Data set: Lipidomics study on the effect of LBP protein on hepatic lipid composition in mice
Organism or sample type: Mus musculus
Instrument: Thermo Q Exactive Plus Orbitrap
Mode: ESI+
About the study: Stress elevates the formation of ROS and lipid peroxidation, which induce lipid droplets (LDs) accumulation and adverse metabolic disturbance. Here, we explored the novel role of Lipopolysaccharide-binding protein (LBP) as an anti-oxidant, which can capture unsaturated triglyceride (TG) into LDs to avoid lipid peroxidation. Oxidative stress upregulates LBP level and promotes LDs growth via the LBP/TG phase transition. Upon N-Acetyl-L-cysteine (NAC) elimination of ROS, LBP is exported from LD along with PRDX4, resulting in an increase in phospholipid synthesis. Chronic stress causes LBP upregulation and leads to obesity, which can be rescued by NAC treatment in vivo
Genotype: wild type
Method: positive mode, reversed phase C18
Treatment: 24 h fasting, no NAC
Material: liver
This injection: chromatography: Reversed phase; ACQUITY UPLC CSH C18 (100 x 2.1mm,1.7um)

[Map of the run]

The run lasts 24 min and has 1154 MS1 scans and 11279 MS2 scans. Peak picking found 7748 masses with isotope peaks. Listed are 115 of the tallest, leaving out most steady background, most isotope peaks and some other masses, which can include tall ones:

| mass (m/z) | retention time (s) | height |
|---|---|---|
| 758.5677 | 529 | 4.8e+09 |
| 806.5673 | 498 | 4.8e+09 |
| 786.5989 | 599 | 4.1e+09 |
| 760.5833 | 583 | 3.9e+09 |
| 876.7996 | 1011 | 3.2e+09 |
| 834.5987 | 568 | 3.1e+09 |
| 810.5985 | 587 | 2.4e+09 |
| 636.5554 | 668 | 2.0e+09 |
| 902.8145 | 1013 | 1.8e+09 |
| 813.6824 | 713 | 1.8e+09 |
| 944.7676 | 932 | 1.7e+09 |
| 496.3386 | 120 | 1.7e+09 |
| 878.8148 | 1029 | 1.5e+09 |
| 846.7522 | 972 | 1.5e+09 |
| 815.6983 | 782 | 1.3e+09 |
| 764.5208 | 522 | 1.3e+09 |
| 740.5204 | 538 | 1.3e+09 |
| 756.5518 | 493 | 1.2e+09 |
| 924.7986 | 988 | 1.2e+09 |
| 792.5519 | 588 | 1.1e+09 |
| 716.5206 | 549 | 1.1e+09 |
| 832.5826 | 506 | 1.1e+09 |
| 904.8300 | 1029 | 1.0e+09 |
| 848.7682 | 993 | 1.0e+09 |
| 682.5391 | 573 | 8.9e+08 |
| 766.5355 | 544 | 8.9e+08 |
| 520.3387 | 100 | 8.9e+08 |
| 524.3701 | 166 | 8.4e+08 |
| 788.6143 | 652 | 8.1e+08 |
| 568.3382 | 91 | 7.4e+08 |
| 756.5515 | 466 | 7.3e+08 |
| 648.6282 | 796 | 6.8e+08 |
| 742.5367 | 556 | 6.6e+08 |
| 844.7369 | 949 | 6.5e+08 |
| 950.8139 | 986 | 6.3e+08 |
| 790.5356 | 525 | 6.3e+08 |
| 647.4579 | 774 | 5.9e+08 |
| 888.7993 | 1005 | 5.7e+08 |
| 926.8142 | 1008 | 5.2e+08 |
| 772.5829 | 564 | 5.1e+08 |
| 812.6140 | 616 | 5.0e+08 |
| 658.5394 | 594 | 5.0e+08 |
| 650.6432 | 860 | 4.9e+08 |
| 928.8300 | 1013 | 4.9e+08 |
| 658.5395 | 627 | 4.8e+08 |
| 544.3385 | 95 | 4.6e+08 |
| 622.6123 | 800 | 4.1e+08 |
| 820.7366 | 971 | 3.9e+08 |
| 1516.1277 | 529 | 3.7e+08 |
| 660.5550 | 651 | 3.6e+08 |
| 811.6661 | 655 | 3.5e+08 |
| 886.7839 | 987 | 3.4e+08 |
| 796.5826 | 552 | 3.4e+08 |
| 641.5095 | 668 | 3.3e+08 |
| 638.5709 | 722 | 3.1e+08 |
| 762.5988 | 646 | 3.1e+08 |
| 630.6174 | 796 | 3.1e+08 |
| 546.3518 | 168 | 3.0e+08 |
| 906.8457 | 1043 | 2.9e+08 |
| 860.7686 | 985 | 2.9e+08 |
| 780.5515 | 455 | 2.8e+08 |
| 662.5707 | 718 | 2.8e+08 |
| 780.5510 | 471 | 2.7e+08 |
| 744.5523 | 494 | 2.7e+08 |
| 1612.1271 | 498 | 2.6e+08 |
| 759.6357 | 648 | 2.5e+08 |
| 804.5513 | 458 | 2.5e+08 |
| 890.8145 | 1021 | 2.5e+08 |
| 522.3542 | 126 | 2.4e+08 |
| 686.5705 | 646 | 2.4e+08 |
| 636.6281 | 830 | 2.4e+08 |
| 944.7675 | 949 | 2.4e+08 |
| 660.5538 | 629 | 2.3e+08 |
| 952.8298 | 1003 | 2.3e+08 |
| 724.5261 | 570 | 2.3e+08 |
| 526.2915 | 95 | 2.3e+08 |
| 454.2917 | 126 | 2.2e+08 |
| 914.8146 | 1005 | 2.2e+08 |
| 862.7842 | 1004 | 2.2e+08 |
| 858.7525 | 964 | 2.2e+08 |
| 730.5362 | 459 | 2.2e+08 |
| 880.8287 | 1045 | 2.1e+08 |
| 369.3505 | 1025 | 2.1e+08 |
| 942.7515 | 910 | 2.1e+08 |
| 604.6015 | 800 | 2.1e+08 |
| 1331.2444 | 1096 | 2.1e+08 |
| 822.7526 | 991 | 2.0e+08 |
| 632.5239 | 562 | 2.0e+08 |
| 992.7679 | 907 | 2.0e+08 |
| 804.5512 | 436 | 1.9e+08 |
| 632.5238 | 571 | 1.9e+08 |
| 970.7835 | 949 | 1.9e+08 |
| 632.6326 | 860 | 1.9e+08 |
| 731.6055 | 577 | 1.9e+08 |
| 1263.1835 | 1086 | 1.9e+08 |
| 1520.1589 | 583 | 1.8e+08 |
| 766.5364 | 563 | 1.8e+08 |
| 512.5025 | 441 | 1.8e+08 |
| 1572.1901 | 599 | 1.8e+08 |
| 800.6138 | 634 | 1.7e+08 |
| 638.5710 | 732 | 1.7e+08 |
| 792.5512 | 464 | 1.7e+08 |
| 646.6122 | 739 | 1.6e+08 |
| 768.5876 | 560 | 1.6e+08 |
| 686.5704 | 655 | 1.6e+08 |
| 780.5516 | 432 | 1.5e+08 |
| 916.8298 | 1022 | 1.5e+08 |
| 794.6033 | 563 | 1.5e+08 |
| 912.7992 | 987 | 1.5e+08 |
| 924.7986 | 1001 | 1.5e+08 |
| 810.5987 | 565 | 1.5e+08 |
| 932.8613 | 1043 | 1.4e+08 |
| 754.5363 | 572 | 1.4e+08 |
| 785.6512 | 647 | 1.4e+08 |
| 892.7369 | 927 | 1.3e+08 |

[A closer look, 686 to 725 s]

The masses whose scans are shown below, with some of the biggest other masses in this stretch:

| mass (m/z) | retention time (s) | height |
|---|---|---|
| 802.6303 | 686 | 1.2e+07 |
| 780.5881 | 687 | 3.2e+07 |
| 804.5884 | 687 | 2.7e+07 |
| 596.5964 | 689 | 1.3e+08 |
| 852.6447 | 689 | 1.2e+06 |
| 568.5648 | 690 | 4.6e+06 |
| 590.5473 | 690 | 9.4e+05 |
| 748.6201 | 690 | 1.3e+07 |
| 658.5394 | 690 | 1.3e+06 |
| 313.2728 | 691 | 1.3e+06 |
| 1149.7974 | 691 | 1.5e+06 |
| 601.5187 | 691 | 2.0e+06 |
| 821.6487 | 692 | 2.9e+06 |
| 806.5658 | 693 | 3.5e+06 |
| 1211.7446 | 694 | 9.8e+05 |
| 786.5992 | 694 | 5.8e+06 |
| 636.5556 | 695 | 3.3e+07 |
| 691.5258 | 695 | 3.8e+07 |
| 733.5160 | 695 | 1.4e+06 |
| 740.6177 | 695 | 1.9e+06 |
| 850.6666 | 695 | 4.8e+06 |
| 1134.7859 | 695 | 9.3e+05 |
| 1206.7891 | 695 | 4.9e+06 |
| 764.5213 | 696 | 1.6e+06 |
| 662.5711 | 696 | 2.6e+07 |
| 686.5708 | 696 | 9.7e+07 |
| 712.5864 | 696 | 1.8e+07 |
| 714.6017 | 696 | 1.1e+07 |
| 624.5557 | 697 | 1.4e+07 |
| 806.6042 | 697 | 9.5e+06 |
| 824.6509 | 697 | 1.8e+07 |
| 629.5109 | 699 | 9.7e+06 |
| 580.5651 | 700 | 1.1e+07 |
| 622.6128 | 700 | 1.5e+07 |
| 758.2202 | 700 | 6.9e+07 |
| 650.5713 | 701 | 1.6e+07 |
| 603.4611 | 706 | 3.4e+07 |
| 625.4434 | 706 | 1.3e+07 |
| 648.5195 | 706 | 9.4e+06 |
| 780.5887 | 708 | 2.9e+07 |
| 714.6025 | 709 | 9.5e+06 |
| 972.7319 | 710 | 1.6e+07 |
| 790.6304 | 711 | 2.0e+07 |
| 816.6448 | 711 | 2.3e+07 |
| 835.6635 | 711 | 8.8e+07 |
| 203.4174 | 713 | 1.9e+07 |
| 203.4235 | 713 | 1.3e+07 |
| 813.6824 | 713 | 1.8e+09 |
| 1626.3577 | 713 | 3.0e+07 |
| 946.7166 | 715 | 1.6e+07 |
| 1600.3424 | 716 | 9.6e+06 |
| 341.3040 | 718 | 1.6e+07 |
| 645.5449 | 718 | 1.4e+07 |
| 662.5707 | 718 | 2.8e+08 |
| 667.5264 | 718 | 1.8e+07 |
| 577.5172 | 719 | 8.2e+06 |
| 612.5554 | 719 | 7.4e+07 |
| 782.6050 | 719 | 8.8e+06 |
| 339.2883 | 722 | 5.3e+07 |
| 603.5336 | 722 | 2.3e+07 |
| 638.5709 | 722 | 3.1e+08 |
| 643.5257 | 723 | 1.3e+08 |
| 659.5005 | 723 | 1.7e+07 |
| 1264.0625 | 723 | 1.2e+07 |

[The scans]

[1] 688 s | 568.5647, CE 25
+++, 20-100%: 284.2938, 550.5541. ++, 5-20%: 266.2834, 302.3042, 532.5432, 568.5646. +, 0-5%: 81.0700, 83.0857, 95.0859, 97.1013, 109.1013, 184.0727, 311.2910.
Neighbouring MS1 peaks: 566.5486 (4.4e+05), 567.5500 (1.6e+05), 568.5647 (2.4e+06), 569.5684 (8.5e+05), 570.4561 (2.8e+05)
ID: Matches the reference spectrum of Cer 36:0;O2: C36H73NO3, ion [M+H]+.
Assigned peaks: 95.0859 = C7H11+; 97.1013 = C7H13+; 109.1013 = C8H13+; 550.5541 = C36H72NO2+ loss of H2O; 568.5646 = precursor

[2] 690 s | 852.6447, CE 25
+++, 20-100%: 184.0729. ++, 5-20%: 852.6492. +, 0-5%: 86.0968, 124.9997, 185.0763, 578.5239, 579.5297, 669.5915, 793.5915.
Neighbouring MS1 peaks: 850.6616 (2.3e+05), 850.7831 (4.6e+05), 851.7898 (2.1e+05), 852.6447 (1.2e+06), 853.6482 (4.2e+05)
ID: Tentative composition C49H91NO8P+.
Assigned peaks: 86.0968 = C5H12N+; 184.0729 = C5H15NO4P+; 852.6492 = precursor

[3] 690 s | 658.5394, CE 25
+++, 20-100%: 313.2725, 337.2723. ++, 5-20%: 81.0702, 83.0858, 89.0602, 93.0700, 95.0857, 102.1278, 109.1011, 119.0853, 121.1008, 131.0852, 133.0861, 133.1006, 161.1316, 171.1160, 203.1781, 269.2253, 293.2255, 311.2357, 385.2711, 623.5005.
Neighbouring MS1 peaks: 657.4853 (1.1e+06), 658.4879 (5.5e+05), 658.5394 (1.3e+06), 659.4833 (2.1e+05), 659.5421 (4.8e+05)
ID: Composition C41H72NO5+; not identified further.

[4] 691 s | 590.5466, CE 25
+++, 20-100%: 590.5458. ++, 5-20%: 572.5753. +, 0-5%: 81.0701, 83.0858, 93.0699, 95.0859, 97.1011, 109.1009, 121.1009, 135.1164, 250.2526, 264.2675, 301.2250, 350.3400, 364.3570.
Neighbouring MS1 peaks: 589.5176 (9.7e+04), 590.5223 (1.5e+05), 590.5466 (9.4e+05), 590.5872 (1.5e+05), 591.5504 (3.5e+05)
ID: Appears at about the same time as scan 1, and the two masses fit one molecule, C36H73NO3, as [M+H]+ there and [M+Na]+ here. So this ion is probably C36H73NNaO3+.
Assigned peaks: 81.0701 = C6H9+; 83.0858 = C6H11+; 93.0699 = C7H9+; 95.0859 = C7H11+; 97.1011 = C7H13+; 109.1009 = C8H13+; 121.1009 = C9H13+; 135.1164 = C10H15+; 250.2526 = C17H32N+; 264.2675 = C16H35NNa+; 350.3400 = C21H45NNaO+; 590.5458 = precursor

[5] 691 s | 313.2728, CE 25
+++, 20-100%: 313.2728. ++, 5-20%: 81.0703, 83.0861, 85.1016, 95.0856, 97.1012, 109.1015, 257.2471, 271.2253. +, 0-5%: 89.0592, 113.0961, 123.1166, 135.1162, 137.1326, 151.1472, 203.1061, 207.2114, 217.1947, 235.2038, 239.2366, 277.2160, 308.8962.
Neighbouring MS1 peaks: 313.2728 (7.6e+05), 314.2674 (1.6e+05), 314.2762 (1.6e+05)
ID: Composition C19H37O3+; not identified further. May be an in-source fragment.
Assigned peaks: 81.0703 = C6H9+; 83.0861 = C6H11+; 85.1016 = C6H13+; 95.0856 = C7H11+; 97.1012 = C7H13+; 109.1015 = C8H13+; 113.0961 = C7H13O+; 123.1166 = C9H15+; 135.1162 = C10H15+; 137.1326 = C10H17+; 207.2114 = C15H27+; 217.1947 = C16H25+; 239.2366 = C16H31O+ loss of C3H6O2; 257.2471 = C16H33O2+ loss of C3H4O; 313.2728 = precursor

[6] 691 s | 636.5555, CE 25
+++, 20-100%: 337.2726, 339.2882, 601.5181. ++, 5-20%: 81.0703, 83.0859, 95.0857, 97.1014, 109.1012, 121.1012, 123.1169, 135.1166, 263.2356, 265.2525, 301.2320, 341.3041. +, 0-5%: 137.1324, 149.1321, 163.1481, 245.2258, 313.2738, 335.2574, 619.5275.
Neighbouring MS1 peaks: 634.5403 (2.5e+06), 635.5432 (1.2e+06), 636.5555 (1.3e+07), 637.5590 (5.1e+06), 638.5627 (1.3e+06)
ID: Fragments are those of a diacylglycerol. Mass fits DG 18:1_18:2, C39H70O5, as [M+NH4]+. Chain lengths come from the fragments; sn-positions and double-bond positions are open.
Assigned peaks: 81.0703 = C6H9+; 83.0859 = C6H11+; 95.0857 = C7H11+; 97.1014 = C7H13+; 109.1012 = C8H13+; 121.1012 = C9H13+; 123.1169 = C9H15+; 135.1166 = C10H15+; 245.2258 = C18H29+; 265.2525 = C18H33O+; 313.2738 = C19H37O3+; 335.2574 = C21H35O3+; 341.3041 = C21H41O3+; 601.5181 = C39H69O4+ loss of H2O + NH3

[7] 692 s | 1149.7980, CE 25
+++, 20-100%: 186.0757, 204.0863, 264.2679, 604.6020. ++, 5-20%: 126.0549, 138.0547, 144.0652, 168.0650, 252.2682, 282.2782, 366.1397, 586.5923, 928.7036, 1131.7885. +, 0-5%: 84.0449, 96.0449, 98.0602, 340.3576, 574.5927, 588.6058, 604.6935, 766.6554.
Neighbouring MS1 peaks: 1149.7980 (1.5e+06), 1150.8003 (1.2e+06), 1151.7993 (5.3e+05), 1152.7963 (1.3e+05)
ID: Ion C60H113N2O18+, likely [M+H]+ of C60H112N2O18; structure open.
Chance of each structure for C60H112N2O18 [M+H]+: GA2 d18:1/22:0, CCCCCCCCCCCCCC=CC(O)C(COC1OC(CO)C(OC2OC(CO)C(OC3OC(CO)C(O)C(O)C3NC(C)=O)C(O)C2O)C(O)C1O)NC(=O)CCCCCCCCCCCCCCCCCCCCC, p=0.15; CCCCCCCCCCCCCC=CC(O)C(COC1OC(CO)C(OC2OC(CO)C(O)C(OC3OC(CO)C(O)C(O)C3NC(C)=O)C2O)C(O)C1O)NC(=O)CCCCCCCCCCCCCCCCCCCCC, p=0.10; other, p=0.75
Assigned peaks: 126.0549 = C6H8NO2+; 138.0547 = C7H8NO2+; 144.0652 = C6H10NO3+; 168.0650 = C8H10NO3+; 186.0757 = C8H12NO4+; 204.0863 = C8H14NO5+; 252.2682 = C17H34N+; 264.2679 = C18H34N+; 366.1397 = C14H24NO10+; 1131.7885 = C60H111N2O17+ loss of H2O

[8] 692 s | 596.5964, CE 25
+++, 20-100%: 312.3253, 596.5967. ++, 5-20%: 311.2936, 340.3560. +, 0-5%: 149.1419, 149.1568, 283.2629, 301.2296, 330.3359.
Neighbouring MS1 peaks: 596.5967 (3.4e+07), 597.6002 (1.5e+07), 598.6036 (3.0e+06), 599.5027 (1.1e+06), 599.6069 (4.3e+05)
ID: Composition C38H78NO3+; not identified further. Class: Fatty Acyls.
Assigned peaks: 283.2629 = C18H35O2+; 311.2936 = C20H39O2+; 312.3253 = C20H42NO+; 596.5967 = precursor

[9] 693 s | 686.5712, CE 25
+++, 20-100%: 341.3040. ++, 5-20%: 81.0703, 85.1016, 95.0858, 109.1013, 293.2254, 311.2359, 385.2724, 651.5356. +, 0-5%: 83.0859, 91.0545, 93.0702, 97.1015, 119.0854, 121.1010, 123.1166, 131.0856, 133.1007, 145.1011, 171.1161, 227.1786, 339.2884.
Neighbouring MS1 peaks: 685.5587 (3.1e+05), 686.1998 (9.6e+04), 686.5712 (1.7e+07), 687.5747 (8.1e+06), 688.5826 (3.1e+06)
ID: The fragments point to diacylglycerol: DG 18:0_22:6, C43H72O5, [M+NH4]+.
Assigned peaks: 81.0703 = C6H9+; 85.1016 = C6H13+; 95.0858 = C7H11+; 109.1013 = C8H13+; 131.0856 = C10H11+; 341.3040 = C21H41O3+; 651.5356 = C43H71O4+ loss of H2O + NH3

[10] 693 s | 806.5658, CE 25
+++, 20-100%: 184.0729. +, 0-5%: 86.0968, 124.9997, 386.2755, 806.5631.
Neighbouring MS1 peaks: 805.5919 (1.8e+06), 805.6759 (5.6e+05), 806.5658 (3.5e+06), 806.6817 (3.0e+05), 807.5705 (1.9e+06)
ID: Lipid PC 38:6 (C46H80NO8P, [M+H]+); chains and positions are not fixed.
Assigned peaks: 86.0968 = C5H12N+; 184.0729 = C5H15NO4P+; 806.5631 = precursor

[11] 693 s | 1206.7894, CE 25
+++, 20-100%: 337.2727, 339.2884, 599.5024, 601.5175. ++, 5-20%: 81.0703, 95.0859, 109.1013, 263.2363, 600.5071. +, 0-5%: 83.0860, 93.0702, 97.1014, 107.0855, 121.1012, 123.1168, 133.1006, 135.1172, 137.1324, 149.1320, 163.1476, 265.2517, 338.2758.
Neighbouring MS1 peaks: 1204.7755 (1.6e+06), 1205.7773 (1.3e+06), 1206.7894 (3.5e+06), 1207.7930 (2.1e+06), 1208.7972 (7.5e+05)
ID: Tentative composition C63H118NO16P2+. Much of the strong signal is not assigned to this ion.

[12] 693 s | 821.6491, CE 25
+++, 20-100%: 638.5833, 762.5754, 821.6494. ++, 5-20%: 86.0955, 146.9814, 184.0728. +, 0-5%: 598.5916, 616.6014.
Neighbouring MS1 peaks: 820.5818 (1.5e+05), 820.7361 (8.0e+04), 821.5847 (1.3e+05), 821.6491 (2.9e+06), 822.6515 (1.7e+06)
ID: Ion C46H91N2NaO6P+, likely [M+Na]+ of C46H91N2O6P; structure open.
Assigned peaks: 146.9814 = C2H5NaO4P+; 638.5833 = C41H77NNaO2+; 762.5754 = C43H82NNaO6P+ loss of C3H9N; 821.6494 = precursor

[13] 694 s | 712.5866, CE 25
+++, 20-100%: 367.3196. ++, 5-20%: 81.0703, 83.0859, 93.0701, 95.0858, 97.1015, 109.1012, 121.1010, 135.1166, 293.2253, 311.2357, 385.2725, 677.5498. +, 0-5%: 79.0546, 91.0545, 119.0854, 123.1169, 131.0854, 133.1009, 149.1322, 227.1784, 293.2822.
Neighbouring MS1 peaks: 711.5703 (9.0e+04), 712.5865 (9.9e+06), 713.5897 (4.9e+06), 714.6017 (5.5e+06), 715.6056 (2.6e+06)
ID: Fragments are those of a diacylglycerol. Mass fits DG 20:1_22:6, C45H74O5, as [M+NH4]+.
Assigned peaks: 81.0703 = C6H9+; 83.0859 = C6H11+; 93.0701 = C7H9+; 95.0858 = C7H11+; 97.1015 = C7H13+; 109.1012 = C8H13+; 119.0854 = C9H11+; 121.1010 = C9H13+; 131.0854 = C10H11+; 133.1009 = C10H13+; 135.1166 = C10H15+; 367.3196 = C23H43O3+; 385.2725 = C25H37O3+; 677.5498 = C45H73O4+ loss of H2O + NH3

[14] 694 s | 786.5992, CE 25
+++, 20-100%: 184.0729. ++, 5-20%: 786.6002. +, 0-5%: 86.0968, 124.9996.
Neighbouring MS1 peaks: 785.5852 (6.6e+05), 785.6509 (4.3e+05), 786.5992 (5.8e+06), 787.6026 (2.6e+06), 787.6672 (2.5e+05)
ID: Composition C44H85NO8P+; not identified further.
Assigned peaks: 184.0729 = C5H15NO4P+; 786.6002 = precursor

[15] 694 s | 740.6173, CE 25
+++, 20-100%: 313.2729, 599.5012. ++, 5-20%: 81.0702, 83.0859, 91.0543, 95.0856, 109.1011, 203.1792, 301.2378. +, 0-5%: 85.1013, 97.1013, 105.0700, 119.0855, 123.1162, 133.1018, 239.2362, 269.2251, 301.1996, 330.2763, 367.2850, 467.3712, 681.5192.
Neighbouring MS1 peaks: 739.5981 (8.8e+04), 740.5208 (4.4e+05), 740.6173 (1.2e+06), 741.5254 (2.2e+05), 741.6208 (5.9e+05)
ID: By mass alone: 109.1011 C8H13+, 95.0856 C7H11+, 91.0543 C7H7+, 83.0859 C6H11+, 81.0702 C6H9+.

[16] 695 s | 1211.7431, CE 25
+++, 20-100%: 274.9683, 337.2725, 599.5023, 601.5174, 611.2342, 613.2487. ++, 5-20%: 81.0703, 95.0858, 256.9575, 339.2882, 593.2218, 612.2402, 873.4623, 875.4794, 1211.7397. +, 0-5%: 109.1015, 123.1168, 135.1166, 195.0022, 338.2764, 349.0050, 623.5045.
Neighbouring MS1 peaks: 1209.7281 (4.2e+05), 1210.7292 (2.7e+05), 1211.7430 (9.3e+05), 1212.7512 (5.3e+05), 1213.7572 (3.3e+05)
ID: Tentative composition C63H114NaO16P2+. Another ion of the same compound would help confirm this.

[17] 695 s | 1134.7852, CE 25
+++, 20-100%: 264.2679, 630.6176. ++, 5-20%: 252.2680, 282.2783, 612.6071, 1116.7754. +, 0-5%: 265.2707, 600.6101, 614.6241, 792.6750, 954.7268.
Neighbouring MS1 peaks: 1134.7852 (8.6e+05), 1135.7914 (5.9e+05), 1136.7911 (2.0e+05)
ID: Ion C60H112NO18+, likely [M+H]+ of C60H111NO18; structure open. Class: Sphingolipids.
Assigned peaks: 252.2680 = C17H34N+; 264.2679 = C18H34N+; 282.2783 = C18H36NO+; 630.6176 = C42H80NO2+; 1116.7754 = C60H110NO17+ loss of H2O

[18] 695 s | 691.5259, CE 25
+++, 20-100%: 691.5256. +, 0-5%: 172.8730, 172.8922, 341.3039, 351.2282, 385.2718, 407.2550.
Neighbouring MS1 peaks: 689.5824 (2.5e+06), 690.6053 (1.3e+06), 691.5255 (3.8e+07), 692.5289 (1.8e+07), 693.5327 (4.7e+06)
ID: Comes out with scan 9, and together they fit one molecule, C43H72O5, as [M+NH4]+ there and [M+Na]+ here. That would make the ion C43H72NaO5+.

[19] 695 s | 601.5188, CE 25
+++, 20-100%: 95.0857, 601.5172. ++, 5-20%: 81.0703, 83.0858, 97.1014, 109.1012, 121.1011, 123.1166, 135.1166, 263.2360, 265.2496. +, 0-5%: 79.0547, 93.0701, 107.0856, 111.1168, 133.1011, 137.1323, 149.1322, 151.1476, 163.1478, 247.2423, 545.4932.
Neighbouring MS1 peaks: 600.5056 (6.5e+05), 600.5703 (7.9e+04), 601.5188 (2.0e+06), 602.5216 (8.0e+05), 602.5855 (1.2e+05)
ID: Ion C39H69O4+, likely [M+H-H2O]+ of C39H70O5; structure open. Class: Glycerolipids.
Assigned peaks: 79.0547 = C6H7+; 81.0703 = C6H9+; 83.0858 = C6H11+; 93.0701 = C7H9+; 95.0857 = C7H11+; 97.1014 = C7H13+; 107.0856 = C8H11+; 109.1012 = C8H13+; 111.1168 = C8H15+; 121.1011 = C9H13+; 123.1166 = C9H15+; 133.1011 = C10H13+; 135.1166 = C10H15+; 137.1323 = C10H17+; 149.1322 = C11H17+; 151.1476 = C11H19+; 163.1478 = C12H19+; 247.2423 = C18H31+; 545.4932 = C36H65O3+ loss of C3H4O; 601.5172 = precursor

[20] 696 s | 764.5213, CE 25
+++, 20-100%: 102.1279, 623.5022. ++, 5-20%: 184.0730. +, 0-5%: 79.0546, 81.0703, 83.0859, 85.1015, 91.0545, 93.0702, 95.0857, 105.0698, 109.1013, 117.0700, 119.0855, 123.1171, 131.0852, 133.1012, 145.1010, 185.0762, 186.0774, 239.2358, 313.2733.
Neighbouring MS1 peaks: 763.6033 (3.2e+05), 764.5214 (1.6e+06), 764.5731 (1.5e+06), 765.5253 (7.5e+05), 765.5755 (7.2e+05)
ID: Composition C43H75NO8P+; not identified further.
Assigned peaks: 95.0857 = C7H11+; 102.1279 = C6H16N+; 184.0730 = C5H15NO4P+

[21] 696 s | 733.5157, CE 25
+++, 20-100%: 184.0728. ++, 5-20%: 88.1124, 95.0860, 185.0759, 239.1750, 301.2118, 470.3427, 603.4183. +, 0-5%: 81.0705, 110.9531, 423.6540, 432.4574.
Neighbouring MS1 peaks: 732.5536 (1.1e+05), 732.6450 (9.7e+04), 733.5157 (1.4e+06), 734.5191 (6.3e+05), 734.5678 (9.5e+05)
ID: Appears at about the same time as scan 13, and together they fit one molecule, C45H74O5, as [M+NH4]+ there and [M+K]+ here. Without that clue: By mass alone: 95.0860 C7H11+, 88.1124 C5H14N+.

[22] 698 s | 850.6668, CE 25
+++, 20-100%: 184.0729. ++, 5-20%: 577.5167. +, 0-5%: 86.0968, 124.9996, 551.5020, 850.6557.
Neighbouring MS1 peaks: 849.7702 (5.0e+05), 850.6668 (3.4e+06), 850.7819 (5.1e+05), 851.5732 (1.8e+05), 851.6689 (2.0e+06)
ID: Level 3: PC O-42:5 | C50H92NO7P | [M+H]+. Sum composition; the individual chains are not resolved.
Assigned peaks: 86.0968 = C5H12N+; 184.0729 = C5H15NO4P+

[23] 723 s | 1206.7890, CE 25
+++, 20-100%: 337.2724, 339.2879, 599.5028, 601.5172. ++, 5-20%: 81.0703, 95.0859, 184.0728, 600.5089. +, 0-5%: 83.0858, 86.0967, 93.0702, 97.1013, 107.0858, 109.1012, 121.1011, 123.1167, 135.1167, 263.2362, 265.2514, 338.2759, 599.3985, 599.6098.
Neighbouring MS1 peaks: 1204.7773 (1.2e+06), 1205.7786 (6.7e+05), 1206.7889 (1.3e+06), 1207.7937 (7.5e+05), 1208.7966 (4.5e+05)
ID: Tentative composition C63H118NO16P2+. Another ion of the same compound would help confirm this. Much of the strong signal is not assigned to this ion.

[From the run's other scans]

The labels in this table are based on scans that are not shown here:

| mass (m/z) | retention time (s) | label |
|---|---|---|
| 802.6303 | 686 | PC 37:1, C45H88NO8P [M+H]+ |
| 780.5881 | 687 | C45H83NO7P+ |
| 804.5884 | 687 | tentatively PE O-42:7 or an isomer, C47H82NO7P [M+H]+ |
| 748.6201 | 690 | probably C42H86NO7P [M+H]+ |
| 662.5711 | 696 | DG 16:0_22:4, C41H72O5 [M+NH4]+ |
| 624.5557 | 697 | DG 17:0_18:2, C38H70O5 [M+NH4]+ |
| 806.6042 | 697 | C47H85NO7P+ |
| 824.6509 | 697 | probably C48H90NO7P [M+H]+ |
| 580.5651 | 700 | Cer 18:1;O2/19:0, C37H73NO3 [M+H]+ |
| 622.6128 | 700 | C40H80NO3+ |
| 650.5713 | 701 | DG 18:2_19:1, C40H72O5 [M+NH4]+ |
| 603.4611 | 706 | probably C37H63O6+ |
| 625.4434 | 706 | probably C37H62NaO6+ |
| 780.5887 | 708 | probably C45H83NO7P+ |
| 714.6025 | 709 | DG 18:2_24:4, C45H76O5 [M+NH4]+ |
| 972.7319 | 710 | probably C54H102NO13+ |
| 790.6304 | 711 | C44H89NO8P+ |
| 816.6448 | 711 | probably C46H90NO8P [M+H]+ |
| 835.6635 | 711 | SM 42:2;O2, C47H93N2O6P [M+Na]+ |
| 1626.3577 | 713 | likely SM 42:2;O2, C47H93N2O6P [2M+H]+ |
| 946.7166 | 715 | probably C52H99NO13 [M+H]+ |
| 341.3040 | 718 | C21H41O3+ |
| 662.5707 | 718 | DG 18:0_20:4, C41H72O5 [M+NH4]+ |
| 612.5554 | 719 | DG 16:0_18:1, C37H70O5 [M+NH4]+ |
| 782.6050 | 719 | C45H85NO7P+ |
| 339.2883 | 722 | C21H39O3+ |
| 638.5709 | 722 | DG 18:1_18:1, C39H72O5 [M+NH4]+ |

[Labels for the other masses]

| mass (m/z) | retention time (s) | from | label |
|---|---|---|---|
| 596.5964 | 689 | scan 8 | C38H78NO3+ |
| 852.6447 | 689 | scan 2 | tentatively C49H91NO8P+ |
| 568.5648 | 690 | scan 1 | putatively Cer 36:0;O2, C36H73NO3 [M+H]+ |
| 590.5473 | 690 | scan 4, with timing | probably [M+Na]+ of the molecule that gives 568.5648 (putatively Cer 36:0;O2) |
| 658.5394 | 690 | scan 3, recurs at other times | probably C41H72NO5+ (perhaps background, or a peak's tail) |
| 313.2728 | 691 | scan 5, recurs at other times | C19H37O3+ (perhaps background, or a peak's tail) |
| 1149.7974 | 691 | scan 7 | probably C60H112N2O18 [M+H]+ |
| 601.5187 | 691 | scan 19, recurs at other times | probably C39H70O5 [M+H-H2O]+ (perhaps background, or a peak's tail) |
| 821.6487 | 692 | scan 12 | probably C46H91N2O6P [M+Na]+ |
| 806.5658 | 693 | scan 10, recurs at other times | PC 38:6, C46H80NO8P [M+H]+ (perhaps background, or a peak's tail) |
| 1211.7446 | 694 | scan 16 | tentatively C63H114NaO16P2+ |
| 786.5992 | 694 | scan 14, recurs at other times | C44H85NO8P+ (perhaps background, or a peak's tail) |
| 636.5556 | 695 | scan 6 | DG 18:1_18:2, C39H70O5 [M+NH4]+ |
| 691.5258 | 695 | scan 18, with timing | probably [M+Na]+ of the molecule that gives 686.5708 (DG 18:0_22:6) |
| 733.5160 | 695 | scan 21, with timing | probably [M+K]+ of the molecule that gives 712.5864 (DG 20:1_22:6) |
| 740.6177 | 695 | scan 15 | unknown |
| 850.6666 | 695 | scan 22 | PC O-42:5, C50H92NO7P [M+H]+ |
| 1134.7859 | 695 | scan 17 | probably C60H111NO18 [M+H]+ |
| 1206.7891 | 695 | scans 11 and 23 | tentatively C63H118NO16P2+ (the spectrum may be mixed) |
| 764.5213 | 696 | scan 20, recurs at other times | C43H75NO8P+ (perhaps background, or a peak's tail) |
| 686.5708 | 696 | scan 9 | DG 18:0_22:6, C43H72O5 [M+NH4]+ |
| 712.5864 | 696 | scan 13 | DG 20:1_22:6, C45H74O5 [M+NH4]+ |
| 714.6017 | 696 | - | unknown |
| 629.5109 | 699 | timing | probably [M+Na]+ of the molecule that gives 624.5557 (DG 17:0_18:2) |
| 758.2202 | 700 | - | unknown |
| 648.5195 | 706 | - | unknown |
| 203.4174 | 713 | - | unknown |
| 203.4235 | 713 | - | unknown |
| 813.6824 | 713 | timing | probably [M+H]+ of the molecule that gives 835.6635 (SM 42:2;O2) |
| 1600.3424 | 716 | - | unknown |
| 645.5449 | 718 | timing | probably [M+H]+ of the molecule that gives 662.5707 (DG 18:0_20:4) |
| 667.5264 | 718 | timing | probably [M+Na]+ of the molecule that gives 662.5707 (DG 18:0_20:4) |
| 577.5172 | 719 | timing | probably [M+H-H2O]+ of the molecule that gives 612.5554 (DG 16:0_18:1) |
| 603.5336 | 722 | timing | probably [M+H-H2O]+ of the molecule that gives 638.5709 (DG 18:1_18:1) |
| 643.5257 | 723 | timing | probably [M+Na]+ of the molecule that gives 638.5709 (DG 18:1_18:1) |
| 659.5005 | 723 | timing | probably [M+K]+ of the molecule that gives 638.5709 (DG 18:1_18:1) |
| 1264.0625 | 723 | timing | probably [2M+Na]+ of the molecule that gives 638.5709 (DG 18:1_18:1) |

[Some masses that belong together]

- At 690 s, 2 masses probably come from one molecule, putatively Cer 36:0;O2 (C36H73NO3): 568.5648 [M+H]+ and 590.5473 [M+Na]+.
- At 696 s, 2 masses probably come from one molecule, DG 18:0_22:6 (C43H72O5): 686.5708 [M+NH4]+ and 691.5258 [M+Na]+.
- At 696 s, 2 masses probably come from one molecule, DG 20:1_22:6 (C45H74O5): 712.5864 [M+NH4]+ and 733.5160 [M+K]+.
- At 697 s, 2 masses probably come from one molecule, DG 17:0_18:2 (C38H70O5): 624.5557 [M+NH4]+ and 629.5109 [M+Na]+.
- At 711 s, 2 masses probably come from one molecule, SM 42:2;O2 (C47H93N2O6P): 835.6635 [M+Na]+ and 813.6824 [M+H]+.
- At 718 s, 3 masses probably come from one molecule, DG 18:0_20:4 (C41H72O5): 662.5707 [M+NH4]+, 645.5449 [M+H]+ and 667.5264 [M+Na]+.
- At 719 s, 2 masses probably come from one molecule, DG 16:0_18:1 (C37H70O5): 612.5554 [M+NH4]+ and 577.5172 [M+H-H2O]+.
- At 722 s, 5 masses probably come from one molecule, DG 18:1_18:1 (C39H72O5): 638.5709 [M+NH4]+, 643.5257 [M+Na]+, 659.5005 [M+K]+, 603.5336 [M+H-H2O]+ and 1264.0625 [2M+Na]+.